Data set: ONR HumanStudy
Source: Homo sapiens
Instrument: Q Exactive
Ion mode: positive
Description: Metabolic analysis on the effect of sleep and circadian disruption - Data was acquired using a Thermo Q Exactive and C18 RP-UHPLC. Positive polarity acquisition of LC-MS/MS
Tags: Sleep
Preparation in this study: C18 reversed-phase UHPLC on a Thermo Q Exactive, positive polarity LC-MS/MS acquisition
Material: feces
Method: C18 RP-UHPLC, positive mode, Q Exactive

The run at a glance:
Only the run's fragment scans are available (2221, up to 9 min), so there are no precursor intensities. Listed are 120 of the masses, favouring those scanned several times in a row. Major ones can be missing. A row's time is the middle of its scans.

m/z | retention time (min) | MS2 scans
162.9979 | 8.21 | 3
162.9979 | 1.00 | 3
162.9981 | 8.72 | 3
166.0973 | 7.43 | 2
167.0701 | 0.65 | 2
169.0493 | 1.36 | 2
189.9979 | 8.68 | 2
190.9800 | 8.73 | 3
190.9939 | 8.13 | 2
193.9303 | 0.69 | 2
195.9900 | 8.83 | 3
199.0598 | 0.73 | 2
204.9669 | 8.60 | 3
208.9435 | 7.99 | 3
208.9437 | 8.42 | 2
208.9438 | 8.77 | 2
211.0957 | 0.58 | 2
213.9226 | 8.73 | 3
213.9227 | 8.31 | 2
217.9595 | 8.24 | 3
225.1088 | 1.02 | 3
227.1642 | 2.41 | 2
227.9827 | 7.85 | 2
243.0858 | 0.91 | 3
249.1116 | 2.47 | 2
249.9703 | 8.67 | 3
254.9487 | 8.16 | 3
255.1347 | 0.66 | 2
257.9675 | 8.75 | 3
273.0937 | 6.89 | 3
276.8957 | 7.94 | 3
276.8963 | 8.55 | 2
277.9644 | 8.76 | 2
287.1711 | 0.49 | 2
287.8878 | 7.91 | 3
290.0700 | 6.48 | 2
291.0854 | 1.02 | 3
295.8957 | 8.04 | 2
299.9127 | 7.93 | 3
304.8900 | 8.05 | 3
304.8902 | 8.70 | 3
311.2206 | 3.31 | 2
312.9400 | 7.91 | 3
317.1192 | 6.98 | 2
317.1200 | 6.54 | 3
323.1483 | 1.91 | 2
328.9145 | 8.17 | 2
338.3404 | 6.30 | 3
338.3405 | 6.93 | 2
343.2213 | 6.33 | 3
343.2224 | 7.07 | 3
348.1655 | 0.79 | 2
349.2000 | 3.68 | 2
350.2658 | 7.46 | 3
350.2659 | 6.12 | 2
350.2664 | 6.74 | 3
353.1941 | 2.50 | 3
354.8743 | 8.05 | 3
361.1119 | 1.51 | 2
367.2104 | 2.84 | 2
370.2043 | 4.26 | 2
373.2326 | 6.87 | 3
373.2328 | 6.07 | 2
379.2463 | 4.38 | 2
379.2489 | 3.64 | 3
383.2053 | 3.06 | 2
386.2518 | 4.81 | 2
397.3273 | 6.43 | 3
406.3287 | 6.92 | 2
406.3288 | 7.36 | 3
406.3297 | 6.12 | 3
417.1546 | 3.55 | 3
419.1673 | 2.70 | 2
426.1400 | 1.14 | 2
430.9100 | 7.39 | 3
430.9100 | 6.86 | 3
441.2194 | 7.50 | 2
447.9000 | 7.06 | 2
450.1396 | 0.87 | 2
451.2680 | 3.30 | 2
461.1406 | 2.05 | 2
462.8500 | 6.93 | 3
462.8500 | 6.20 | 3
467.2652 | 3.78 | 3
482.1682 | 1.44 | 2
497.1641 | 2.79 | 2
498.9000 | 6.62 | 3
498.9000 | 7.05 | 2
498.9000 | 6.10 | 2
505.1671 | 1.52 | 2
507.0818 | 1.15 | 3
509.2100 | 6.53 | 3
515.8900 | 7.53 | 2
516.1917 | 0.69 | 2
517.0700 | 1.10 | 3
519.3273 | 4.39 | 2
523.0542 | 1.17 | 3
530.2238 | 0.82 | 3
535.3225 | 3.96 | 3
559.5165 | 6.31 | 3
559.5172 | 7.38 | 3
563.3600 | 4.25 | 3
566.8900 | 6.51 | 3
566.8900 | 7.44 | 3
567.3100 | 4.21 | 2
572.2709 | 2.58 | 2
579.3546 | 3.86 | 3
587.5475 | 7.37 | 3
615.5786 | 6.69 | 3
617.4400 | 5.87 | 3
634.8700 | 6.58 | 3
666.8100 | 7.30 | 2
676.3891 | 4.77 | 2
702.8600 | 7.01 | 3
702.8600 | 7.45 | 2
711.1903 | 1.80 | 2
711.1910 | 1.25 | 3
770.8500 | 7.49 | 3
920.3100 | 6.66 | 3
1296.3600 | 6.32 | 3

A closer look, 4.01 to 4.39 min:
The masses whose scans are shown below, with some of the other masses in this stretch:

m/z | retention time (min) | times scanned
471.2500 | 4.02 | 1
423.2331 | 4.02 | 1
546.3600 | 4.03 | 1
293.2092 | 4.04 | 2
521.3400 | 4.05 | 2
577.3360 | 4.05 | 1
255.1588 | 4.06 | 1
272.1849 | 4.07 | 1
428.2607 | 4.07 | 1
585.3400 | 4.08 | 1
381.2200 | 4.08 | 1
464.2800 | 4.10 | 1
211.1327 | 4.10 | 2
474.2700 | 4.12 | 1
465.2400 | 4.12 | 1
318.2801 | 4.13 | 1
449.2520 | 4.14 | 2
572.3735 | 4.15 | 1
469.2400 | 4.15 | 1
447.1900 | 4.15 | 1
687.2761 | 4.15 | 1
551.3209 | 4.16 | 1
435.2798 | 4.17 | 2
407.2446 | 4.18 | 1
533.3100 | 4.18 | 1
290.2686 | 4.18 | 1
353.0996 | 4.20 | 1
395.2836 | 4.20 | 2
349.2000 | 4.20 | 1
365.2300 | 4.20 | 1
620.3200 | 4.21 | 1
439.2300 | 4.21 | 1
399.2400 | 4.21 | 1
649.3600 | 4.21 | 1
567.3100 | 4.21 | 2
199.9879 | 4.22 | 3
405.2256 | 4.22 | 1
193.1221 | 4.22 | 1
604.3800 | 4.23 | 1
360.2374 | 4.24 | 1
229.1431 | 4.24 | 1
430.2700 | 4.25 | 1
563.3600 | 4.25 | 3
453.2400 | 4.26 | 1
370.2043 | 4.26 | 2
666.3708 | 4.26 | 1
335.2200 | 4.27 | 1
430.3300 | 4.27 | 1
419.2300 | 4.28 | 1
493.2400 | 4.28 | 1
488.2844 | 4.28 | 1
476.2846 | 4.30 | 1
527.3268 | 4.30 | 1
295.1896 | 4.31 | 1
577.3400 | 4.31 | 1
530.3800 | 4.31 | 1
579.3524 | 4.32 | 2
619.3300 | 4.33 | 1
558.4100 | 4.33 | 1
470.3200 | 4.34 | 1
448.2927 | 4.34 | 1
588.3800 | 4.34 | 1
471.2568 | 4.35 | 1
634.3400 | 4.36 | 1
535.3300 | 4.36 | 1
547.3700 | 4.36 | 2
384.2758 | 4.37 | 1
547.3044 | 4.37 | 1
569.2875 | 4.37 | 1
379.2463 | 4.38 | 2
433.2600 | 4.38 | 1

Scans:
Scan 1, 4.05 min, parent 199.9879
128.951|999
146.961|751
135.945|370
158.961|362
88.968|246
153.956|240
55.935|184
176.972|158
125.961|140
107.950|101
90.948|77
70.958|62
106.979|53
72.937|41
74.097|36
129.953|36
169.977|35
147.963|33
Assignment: Reads as inorganic or metal-containing ion. (p = 0.80)

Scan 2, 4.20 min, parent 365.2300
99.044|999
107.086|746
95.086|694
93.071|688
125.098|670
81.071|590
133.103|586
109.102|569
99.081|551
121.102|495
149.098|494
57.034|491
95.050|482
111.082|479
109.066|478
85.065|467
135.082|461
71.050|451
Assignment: Best ion formula, uncertain: C21H33O5+. (p = 0.81).
Fragment ions:
57.034 C3H5O+
71.050 C4H7O+
81.071 C6H9+
85.065 C5H9O+
93.071 C7H9+
95.050 C6H7O+
95.086 C7H11+
99.044 C5H7O2+
99.081 C6H11O+
107.086 C8H11+
109.066 C7H9O+
109.102 C8H13+
111.082 C7H11O+
121.102 C9H13+
125.098 C8H13O+

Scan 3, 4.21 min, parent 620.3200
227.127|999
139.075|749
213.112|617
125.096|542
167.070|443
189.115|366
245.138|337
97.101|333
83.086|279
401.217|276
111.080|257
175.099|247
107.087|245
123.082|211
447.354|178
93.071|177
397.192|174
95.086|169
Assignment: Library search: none. Candidate ion formulas, none certain: C29H51NO11P+ 0.14. Low-mass fragments fit 123.082 C8H11O+, 107.087 C8H11+, 97.101 C7H13+, 95.086 C7H11+, 93.071 C7H9+, 83.086 C6H11+.

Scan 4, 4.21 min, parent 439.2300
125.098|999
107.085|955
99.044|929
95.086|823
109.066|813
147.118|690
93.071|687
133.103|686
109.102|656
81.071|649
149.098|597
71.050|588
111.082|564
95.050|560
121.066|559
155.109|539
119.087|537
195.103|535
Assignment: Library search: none. No confident formula. Low-mass fragments fit 125.098 C8H13O+, 111.082 C7H11O+, 109.102 C8H13+, 109.066 C7H9O+, 107.085 C8H11+, 95.086 C7H11+, 95.050 C6H7O+, 93.071 C7H9+, 81.071 C6H9+.

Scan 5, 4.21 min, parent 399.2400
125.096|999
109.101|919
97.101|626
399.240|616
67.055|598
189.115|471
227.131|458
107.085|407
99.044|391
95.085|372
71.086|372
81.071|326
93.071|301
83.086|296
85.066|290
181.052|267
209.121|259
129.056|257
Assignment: Ion C21H35O7+, likely [M+H]+ of C21H34O7; structure open. (p = 0.84).
Fragment ions:
67.055 C5H7+
71.086 C5H11+
81.071 C6H9+
83.086 C6H11+
85.066 C5H9O+
93.071 C7H9+
95.085 C7H11+
97.101 C7H13+
99.044 C5H7O2+
107.085 C8H11+
109.101 C8H13+
125.096 C8H13O+
399.240 C21H35O7+ (precursor)

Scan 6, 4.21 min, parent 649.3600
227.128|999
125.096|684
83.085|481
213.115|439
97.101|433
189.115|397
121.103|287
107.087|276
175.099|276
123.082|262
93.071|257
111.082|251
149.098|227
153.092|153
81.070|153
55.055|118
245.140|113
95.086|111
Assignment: Best ion formula, uncertain: C33H54NaO11+. This ion alone may not settle the call. (p = 0.66).
Fragment ions:
55.055 C4H7+
81.070 C6H9+
83.085 C6H11+
93.071 C7H9+
95.086 C7H11+
97.101 C7H13+
107.087 C8H11+
111.082 C7H11O+
121.103 C9H13+
123.082 C8H11O+
125.096 C8H13O+
153.092 C9H13O2+
227.128 C12H19O4+
245.140 C12H21O5+

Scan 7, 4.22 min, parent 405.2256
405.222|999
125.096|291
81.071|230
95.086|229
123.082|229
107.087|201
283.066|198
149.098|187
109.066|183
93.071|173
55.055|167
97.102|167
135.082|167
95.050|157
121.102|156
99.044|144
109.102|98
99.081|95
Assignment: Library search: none. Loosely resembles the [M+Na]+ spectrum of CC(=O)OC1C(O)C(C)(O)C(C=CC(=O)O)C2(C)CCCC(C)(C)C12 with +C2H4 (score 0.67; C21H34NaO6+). No confident formula. Low-mass fragments fit 123.082 C8H11O+, 121.102 C9H13+, 109.102 C8H13+, 109.066 C7H9O+, 107.087 C8H11+, 97.102 C7H13+, 95.086 C7H11+, 93.071 C7H9+, 81.071 C6H9+, 55.055 C4H7+.

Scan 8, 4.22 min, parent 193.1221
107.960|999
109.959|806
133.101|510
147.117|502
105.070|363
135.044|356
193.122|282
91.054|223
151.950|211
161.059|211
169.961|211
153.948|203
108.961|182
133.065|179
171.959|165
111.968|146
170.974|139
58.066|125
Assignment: The ion is C12H17O2+. Much of the strong signal is not assigned to this ion.

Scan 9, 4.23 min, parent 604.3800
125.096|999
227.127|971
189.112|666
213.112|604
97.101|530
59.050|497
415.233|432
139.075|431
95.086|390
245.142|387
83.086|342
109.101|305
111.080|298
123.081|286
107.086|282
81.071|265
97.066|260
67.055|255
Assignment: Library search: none. Candidate ion formulas, none certain: C34H54NO8+ 0.09. Low-mass fragments fit 109.101 C8H13+, 107.086 C8H11+, 97.101 C7H13+, 97.066 C6H9O+, 95.086 C7H11+, 83.086 C6H11+, 81.071 C6H9+, 67.055 C5H7+, 59.050 C3H7O+.

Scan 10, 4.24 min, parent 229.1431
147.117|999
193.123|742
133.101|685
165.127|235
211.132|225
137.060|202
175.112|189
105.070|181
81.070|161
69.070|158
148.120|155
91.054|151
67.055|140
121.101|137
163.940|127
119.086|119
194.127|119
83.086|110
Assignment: Ion C12H21O4+, likely [M+H]+ of C12H20O4; structure open. (p = 0.84).
Fragment ions:
67.055 C5H7+
69.070 C5H9+
81.070 C6H9+
83.086 C6H11+
91.054 C7H7+
105.070 C8H9+
119.086 C9H11+
121.101 C9H13+
133.101 C10H13+
147.117 C11H15+
165.127 C11H17O+ (loss of CH2O2 + H2O)
175.112 C12H15O+ (loss of 3 H2O)
193.123 C12H17O2+ (loss of 2 H2O)
211.132 C12H19O3+ (loss of H2O)

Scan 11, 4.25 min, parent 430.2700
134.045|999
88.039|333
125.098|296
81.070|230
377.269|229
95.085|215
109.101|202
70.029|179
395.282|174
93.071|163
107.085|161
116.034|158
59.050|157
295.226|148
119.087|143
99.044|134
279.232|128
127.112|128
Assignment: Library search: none. Candidate ion formulas, none certain: C24H36N3O4+ 0.10. Low-mass fragments fit 116.034 C4H6NO3+, 109.101 C8H13+, 107.085 C8H11+, 95.085 C7H11+, 93.071 C7H9+, 88.039 C3H6NO2+, 81.070 C6H9+, 70.029 C3H4NO+, 59.050 C3H7O+.

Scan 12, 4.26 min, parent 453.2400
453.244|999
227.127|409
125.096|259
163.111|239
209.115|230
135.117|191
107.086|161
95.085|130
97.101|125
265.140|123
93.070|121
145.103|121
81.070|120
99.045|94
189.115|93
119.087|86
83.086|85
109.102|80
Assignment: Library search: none. No confident formula. Low-mass fragments fit 135.117 C10H15+, 109.102 C8H13+, 107.086 C8H11+, 99.045 C5H7O2+, 97.101 C7H13+, 95.085 C7H11+, 83.086 C6H11+, 81.070 C6H9+.

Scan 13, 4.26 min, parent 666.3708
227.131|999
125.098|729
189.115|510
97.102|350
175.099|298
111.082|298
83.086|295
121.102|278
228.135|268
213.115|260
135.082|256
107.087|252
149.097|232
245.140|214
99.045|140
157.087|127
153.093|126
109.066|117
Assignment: Best ion formula, uncertain: C31H56NO14+. (p = 0.79).
Fragment ions:
83.086 C6H11+
97.102 C7H13+
99.045 C5H7O2+
107.087 C8H11+
109.066 C7H9O+
111.082 C7H11O+
121.102 C9H13+
135.082 C9H11O+
149.097 C10H13O+
245.140 C12H21O5+

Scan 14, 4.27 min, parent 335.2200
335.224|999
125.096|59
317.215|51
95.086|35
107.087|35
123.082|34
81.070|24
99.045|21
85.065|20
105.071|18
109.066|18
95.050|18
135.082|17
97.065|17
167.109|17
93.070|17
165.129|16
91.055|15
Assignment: Ion C20H31O4+, likely [M+H]+ of C20H30O4; structure open. A better scan would help confirm this. (p = 0.79).
Fragment ions:
81.070 C6H9+
85.065 C5H9O+
91.055 C7H7+
93.070 C7H9+
95.050 C6H7O+
95.086 C7H11+
97.065 C6H9O+
99.045 C5H7O2+
105.071 C8H9+
107.087 C8H11+
109.066 C7H9O+
123.082 C8H11O+
125.096 C8H13O+
335.224 C20H31O4+ (precursor)

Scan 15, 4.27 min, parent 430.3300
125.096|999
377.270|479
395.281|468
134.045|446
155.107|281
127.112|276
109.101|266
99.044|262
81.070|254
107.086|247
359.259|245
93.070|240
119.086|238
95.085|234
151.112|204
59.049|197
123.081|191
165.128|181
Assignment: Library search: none. Candidate ion formulas, none certain: C27H44NO3+ 0.54. If right, neutral C27H43NO3, [M+H]+. Assuming C27H44NO3+: assigned ions: 359.259 C23H35O3+, 165.128 C11H17O+, 155.107 C9H15O2+, 151.112 C10H15O+, 127.112 C8H15O+, 125.096 C8H13O+, 123.081 C8H11O+, 119.086 C9H11+, 109.101 C8H13+, 107.086 C8H11+, 99.044 C5H7O2+, 95.085 C7H11+, 93.070 C7H9+, 81.070 C6H9+, 59.049 C3H7O+.

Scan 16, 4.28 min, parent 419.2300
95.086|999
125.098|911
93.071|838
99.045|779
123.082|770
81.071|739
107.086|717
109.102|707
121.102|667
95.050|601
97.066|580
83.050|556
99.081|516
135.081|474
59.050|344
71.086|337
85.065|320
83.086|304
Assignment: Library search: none. No confident formula. Low-mass fragments fit 123.082 C8H11O+, 121.102 C9H13+, 109.102 C8H13+, 107.086 C8H11+, 95.086 C7H11+, 93.071 C7H9+, 83.086 C6H11+, 81.071 C6H9+, 71.086 C5H11+, 59.050 C3H7O+.

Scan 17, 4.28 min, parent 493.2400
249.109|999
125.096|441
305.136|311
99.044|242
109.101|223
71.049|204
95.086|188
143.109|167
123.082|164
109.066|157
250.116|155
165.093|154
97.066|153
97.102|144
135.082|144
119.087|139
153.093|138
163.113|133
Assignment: Ion C24H38NaO9+, likely [M+Na]+ of C24H38O9; structure open. (p = 0.84).
Fragment ions:
71.049 C4H7O+
95.086 C7H11+
97.066 C6H9O+
97.102 C7H13+
99.044 C5H7O2+
109.066 C7H9O+
109.101 C8H13+
119.087 C9H11+
123.082 C8H11O+
125.096 C8H13O+
163.113 C11H15O+
249.109 C12H18NaO4+

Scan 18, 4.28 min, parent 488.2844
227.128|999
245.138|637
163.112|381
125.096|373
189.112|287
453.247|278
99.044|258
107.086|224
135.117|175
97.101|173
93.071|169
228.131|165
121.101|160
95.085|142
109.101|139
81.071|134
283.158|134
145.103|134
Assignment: Elutes with scan 17, and together they fit one molecule, C24H38O9, as [M+Na]+ there and [M+NH4]+ here. Going by this scan only: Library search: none. No confident formula. Mass differences fit H2O + NH3 to 453.247. Low-mass fragments fit 135.117 C10H15+, 121.101 C9H13+, 109.101 C8H13+, 107.086 C8H11+, 97.101 C7H13+, 95.085 C7H11+, 93.071 C7H9+, 81.071 C6H9+.

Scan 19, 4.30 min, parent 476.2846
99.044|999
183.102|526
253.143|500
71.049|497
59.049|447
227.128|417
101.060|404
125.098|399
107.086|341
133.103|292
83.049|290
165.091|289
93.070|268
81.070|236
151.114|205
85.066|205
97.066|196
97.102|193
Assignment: Ion C23H42NO9+, likely [M+NH4]+ of C23H38O9; structure open. (p = 0.76).
Fragment ions:
59.049 C3H7O+
71.049 C4H7O+
81.070 C6H9+
83.049 C5H7O+
85.066 C5H9O+
93.070 C7H9+
97.066 C6H9O+
97.102 C7H13+
99.044 C5H7O2+
101.060 C5H9O2+
107.086 C8H11+
165.091 C10H13O2+
183.102 C10H15O3+
227.128 C12H19O4+
253.143 C14H21O4+

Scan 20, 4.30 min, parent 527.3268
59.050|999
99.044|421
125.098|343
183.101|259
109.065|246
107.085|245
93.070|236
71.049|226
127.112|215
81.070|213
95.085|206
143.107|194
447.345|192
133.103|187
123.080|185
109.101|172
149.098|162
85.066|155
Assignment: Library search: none. No confident formula. Low-mass fragments fit 109.101 C8H13+, 107.085 C8H11+, 95.085 C7H11+, 93.070 C7H9+, 81.070 C6H9+, 59.050 C3H7O+.

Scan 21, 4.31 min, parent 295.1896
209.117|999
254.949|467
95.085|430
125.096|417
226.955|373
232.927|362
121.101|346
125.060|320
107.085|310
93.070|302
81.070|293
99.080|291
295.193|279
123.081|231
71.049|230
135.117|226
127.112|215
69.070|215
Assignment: Ion C17H27O4+, likely [M+H]+ of C17H26O4; structure open. (p = 0.76).
Fragment ions:
69.070 C5H9+
71.049 C4H7O+
81.070 C6H9+
93.070 C7H9+
95.085 C7H11+
99.080 C6H11O+
107.085 C8H11+
121.101 C9H13+
123.081 C8H11O+
125.060 C7H9O2+
125.096 C8H13O+
127.112 C8H15O+
135.117 C10H15+
209.117 C12H17O3+ (loss of C5H10O)
295.193 C17H27O4+ (precursor)

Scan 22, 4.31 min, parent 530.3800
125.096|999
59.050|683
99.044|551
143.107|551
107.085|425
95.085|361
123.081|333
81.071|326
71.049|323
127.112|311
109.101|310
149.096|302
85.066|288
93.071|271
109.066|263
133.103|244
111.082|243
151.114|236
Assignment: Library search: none. No confident formula. Low-mass fragments fit 111.082 C7H11O+, 109.101 C8H13+, 109.066 C7H9O+, 107.085 C8H11+, 93.071 C7H9+, 81.071 C6H9+, 59.050 C3H7O+.

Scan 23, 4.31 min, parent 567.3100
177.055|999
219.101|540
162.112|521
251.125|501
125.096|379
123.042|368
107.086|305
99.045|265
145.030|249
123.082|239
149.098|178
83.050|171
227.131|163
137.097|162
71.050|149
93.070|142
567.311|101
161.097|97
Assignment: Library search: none. No confident formula. Low-mass fragments fit 137.097 C9H13O+, 123.082 C8H11O+, 107.086 C8H11+, 93.070 C7H9+.

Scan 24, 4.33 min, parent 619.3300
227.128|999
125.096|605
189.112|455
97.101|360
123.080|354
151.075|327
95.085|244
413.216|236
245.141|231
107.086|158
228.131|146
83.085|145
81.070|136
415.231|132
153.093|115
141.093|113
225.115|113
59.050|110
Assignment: Best ion formula, uncertain: C30H51O13+.
Fragment ions:
59.050 C3H7O+
81.070 C6H9+
83.085 C6H11+
95.085 C7H11+
97.101 C7H13+
107.086 C8H11+
123.080 C8H11O+
125.096 C8H13O+
151.075 C9H11O2+
189.112 C9H17O4+
227.128 C12H19O4+
413.216 C21H33O8+
415.231 C21H35O8+

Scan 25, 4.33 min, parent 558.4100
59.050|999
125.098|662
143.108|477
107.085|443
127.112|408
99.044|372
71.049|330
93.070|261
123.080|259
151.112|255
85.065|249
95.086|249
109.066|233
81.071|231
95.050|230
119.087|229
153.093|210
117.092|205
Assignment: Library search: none. No confident formula. Low-mass fragments fit 117.092 C6H13O2+, 109.066 C7H9O+, 95.086 C7H11+, 93.070 C7H9+, 81.071 C6H9+, 59.050 C3H7O+.

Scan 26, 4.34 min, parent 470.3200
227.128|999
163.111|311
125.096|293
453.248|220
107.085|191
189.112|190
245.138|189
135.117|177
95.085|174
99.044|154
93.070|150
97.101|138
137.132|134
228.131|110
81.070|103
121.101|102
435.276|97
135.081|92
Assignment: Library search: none. No confident formula. Low-mass fragments fit 137.132 C10H17+, 135.117 C10H15+, 121.101 C9H13+, 107.085 C8H11+, 97.101 C7H13+, 95.085 C7H11+, 93.070 C7H9+, 81.070 C6H9+.

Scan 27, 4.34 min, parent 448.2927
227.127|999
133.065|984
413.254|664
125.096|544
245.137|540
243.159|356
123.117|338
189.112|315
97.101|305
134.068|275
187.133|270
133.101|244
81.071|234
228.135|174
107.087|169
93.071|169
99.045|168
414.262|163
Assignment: Best ion formula, uncertain: C22H42NO8+.
Fragment ions:
81.071 C6H9+
93.071 C7H9+
97.101 C7H13+
99.045 C5H7O2+
107.087 C8H11+
123.117 C9H15+
125.096 C8H13O+
133.065 C9H9O+
133.101 C10H13+
187.133 C10H19O3+
189.112 C9H17O4+
227.127 C12H19O4+
243.159 C13H23O4+
245.137 C12H21O5+
413.254 C22H37O7+ (loss of H2O + NH3)

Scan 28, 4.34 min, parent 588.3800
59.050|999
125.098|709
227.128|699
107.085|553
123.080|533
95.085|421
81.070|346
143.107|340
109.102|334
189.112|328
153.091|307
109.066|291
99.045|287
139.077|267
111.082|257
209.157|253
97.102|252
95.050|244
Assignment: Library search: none. No confident formula. Low-mass fragments fit 111.082 C7H11O+, 109.102 C8H13+, 109.066 C7H9O+, 107.085 C8H11+, 97.102 C7H13+, 95.085 C7H11+, 81.070 C6H9+, 59.050 C3H7O+.

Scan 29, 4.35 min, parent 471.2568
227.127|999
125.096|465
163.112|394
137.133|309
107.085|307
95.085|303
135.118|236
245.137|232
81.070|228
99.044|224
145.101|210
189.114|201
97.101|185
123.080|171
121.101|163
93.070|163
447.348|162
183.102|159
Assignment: Comes out with scan 17, and together they fit one molecule, C24H38O9, as [M+Na]+ there and [M+H]+ here. So this ion is probably C24H39O9+.
Fragment ions:
81.070 C6H9+
93.070 C7H9+
95.085 C7H11+
97.101 C7H13+
99.044 C5H7O2+
107.085 C8H11+
121.101 C9H13+
123.080 C8H11O+
125.096 C8H13O+
137.133 C10H17+
145.101 C11H13+
163.112 C11H15O+
183.102 C10H15O3+
227.127 C12H19O4+
245.137 C12H21O5+

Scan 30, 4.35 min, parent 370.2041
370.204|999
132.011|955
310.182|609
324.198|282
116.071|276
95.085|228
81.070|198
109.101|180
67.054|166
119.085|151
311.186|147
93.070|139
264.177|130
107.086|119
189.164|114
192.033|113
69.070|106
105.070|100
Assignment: Ion C19H32NO4S+, likely [M+H]+ of C19H31NO4S; structure open. (p = 0.87). Class: Carboxylic acids and derivatives.
Fragment ions:
67.054 C5H7+
69.070 C5H9+
81.070 C6H9+
93.070 C7H9+
95.085 C7H11+
105.070 C8H9+
107.086 C8H11+
109.101 C8H13+
116.071 C5H10NO2+
119.085 C9H11+
132.011 C4H6NO2S+
189.164 C14H21+
192.033 C6H10NO4S+
310.182 C17H28NO2S+ (loss of C2H4O2)
324.198 C18H30NO2S+ (loss of CH2O2)
370.204 C19H32NO4S+ (precursor)

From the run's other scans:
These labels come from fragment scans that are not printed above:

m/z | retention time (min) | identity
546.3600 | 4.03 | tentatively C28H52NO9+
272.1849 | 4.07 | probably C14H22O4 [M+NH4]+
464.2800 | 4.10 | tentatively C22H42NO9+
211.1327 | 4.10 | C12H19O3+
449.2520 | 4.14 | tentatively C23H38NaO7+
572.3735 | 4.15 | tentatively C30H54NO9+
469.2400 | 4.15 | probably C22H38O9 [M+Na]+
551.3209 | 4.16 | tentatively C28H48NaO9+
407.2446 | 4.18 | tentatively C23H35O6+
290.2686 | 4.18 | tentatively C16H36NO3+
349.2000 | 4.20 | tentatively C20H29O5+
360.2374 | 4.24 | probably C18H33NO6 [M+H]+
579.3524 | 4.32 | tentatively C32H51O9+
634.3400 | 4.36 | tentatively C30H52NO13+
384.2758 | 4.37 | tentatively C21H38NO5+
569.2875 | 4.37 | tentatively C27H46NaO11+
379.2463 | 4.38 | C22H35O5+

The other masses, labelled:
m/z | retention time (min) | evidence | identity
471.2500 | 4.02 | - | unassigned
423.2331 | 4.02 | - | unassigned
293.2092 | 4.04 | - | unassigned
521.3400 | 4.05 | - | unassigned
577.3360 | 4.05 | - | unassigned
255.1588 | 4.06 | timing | probably [M+H]+ of the molecule that gives 272.1849 (C14H22O4)
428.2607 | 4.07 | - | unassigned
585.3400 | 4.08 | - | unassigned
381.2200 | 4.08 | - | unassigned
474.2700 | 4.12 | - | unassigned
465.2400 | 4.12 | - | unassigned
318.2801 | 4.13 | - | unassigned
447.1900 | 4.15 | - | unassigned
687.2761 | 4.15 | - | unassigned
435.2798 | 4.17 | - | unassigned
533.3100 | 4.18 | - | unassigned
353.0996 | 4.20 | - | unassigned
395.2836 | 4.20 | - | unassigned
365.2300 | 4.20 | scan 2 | tentatively C21H33O5+
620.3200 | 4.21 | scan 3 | unassigned
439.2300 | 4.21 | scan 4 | unassigned
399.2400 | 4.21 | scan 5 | probably C21H34O7 [M+H]+
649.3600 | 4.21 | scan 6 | tentatively C33H54NaO11+
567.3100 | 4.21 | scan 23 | unassigned
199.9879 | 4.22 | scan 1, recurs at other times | probably an inorganic or metal-containing ion (perhaps background, or a peak's tail)
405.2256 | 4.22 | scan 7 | unassigned
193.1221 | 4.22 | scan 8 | probably C12H17O2+ (the spectrum may be mixed)
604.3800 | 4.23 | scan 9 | unassigned
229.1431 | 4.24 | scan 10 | probably C12H20O4 [M+H]+
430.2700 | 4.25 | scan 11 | unassigned
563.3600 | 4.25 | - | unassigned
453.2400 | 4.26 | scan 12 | unassigned
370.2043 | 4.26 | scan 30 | probably C19H31NO4S [M+H]+
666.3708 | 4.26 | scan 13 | tentatively C31H56NO14+
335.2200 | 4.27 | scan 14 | probably C20H30O4 [M+H]+
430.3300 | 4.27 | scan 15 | unassigned
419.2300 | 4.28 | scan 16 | unassigned
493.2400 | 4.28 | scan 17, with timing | probably [M+Na]+ of the molecule that gives 471.2568 (C24H38O9)
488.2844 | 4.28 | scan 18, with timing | probably [M+NH4]+ of the molecule that gives 471.2568 (C24H38O9)
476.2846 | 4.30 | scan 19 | probably C23H38O9 [M+NH4]+
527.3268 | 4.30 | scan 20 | unassigned
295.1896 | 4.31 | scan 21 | probably C17H26O4 [M+H]+
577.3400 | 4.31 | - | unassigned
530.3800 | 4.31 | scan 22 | unassigned
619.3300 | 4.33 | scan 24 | tentatively C30H51O13+
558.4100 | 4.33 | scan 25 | unassigned
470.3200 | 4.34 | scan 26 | unassigned
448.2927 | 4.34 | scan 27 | tentatively C22H42NO8+
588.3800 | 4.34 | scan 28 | unassigned
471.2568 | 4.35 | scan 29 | probably C24H38O9 [M+H]+
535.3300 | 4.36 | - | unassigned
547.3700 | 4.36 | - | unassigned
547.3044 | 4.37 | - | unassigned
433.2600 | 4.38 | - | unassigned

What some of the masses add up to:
- At 4.07 min, 2 masses probably come from one molecule, C14H22O4: 272.1849 [M+NH4]+ and 255.1588 [M+H]+.
- At 4.35 min, 3 masses probably come from one molecule, C24H38O9: 471.2568 [M+H]+, 493.2400 [M+Na]+ and 488.2844 [M+NH4]+.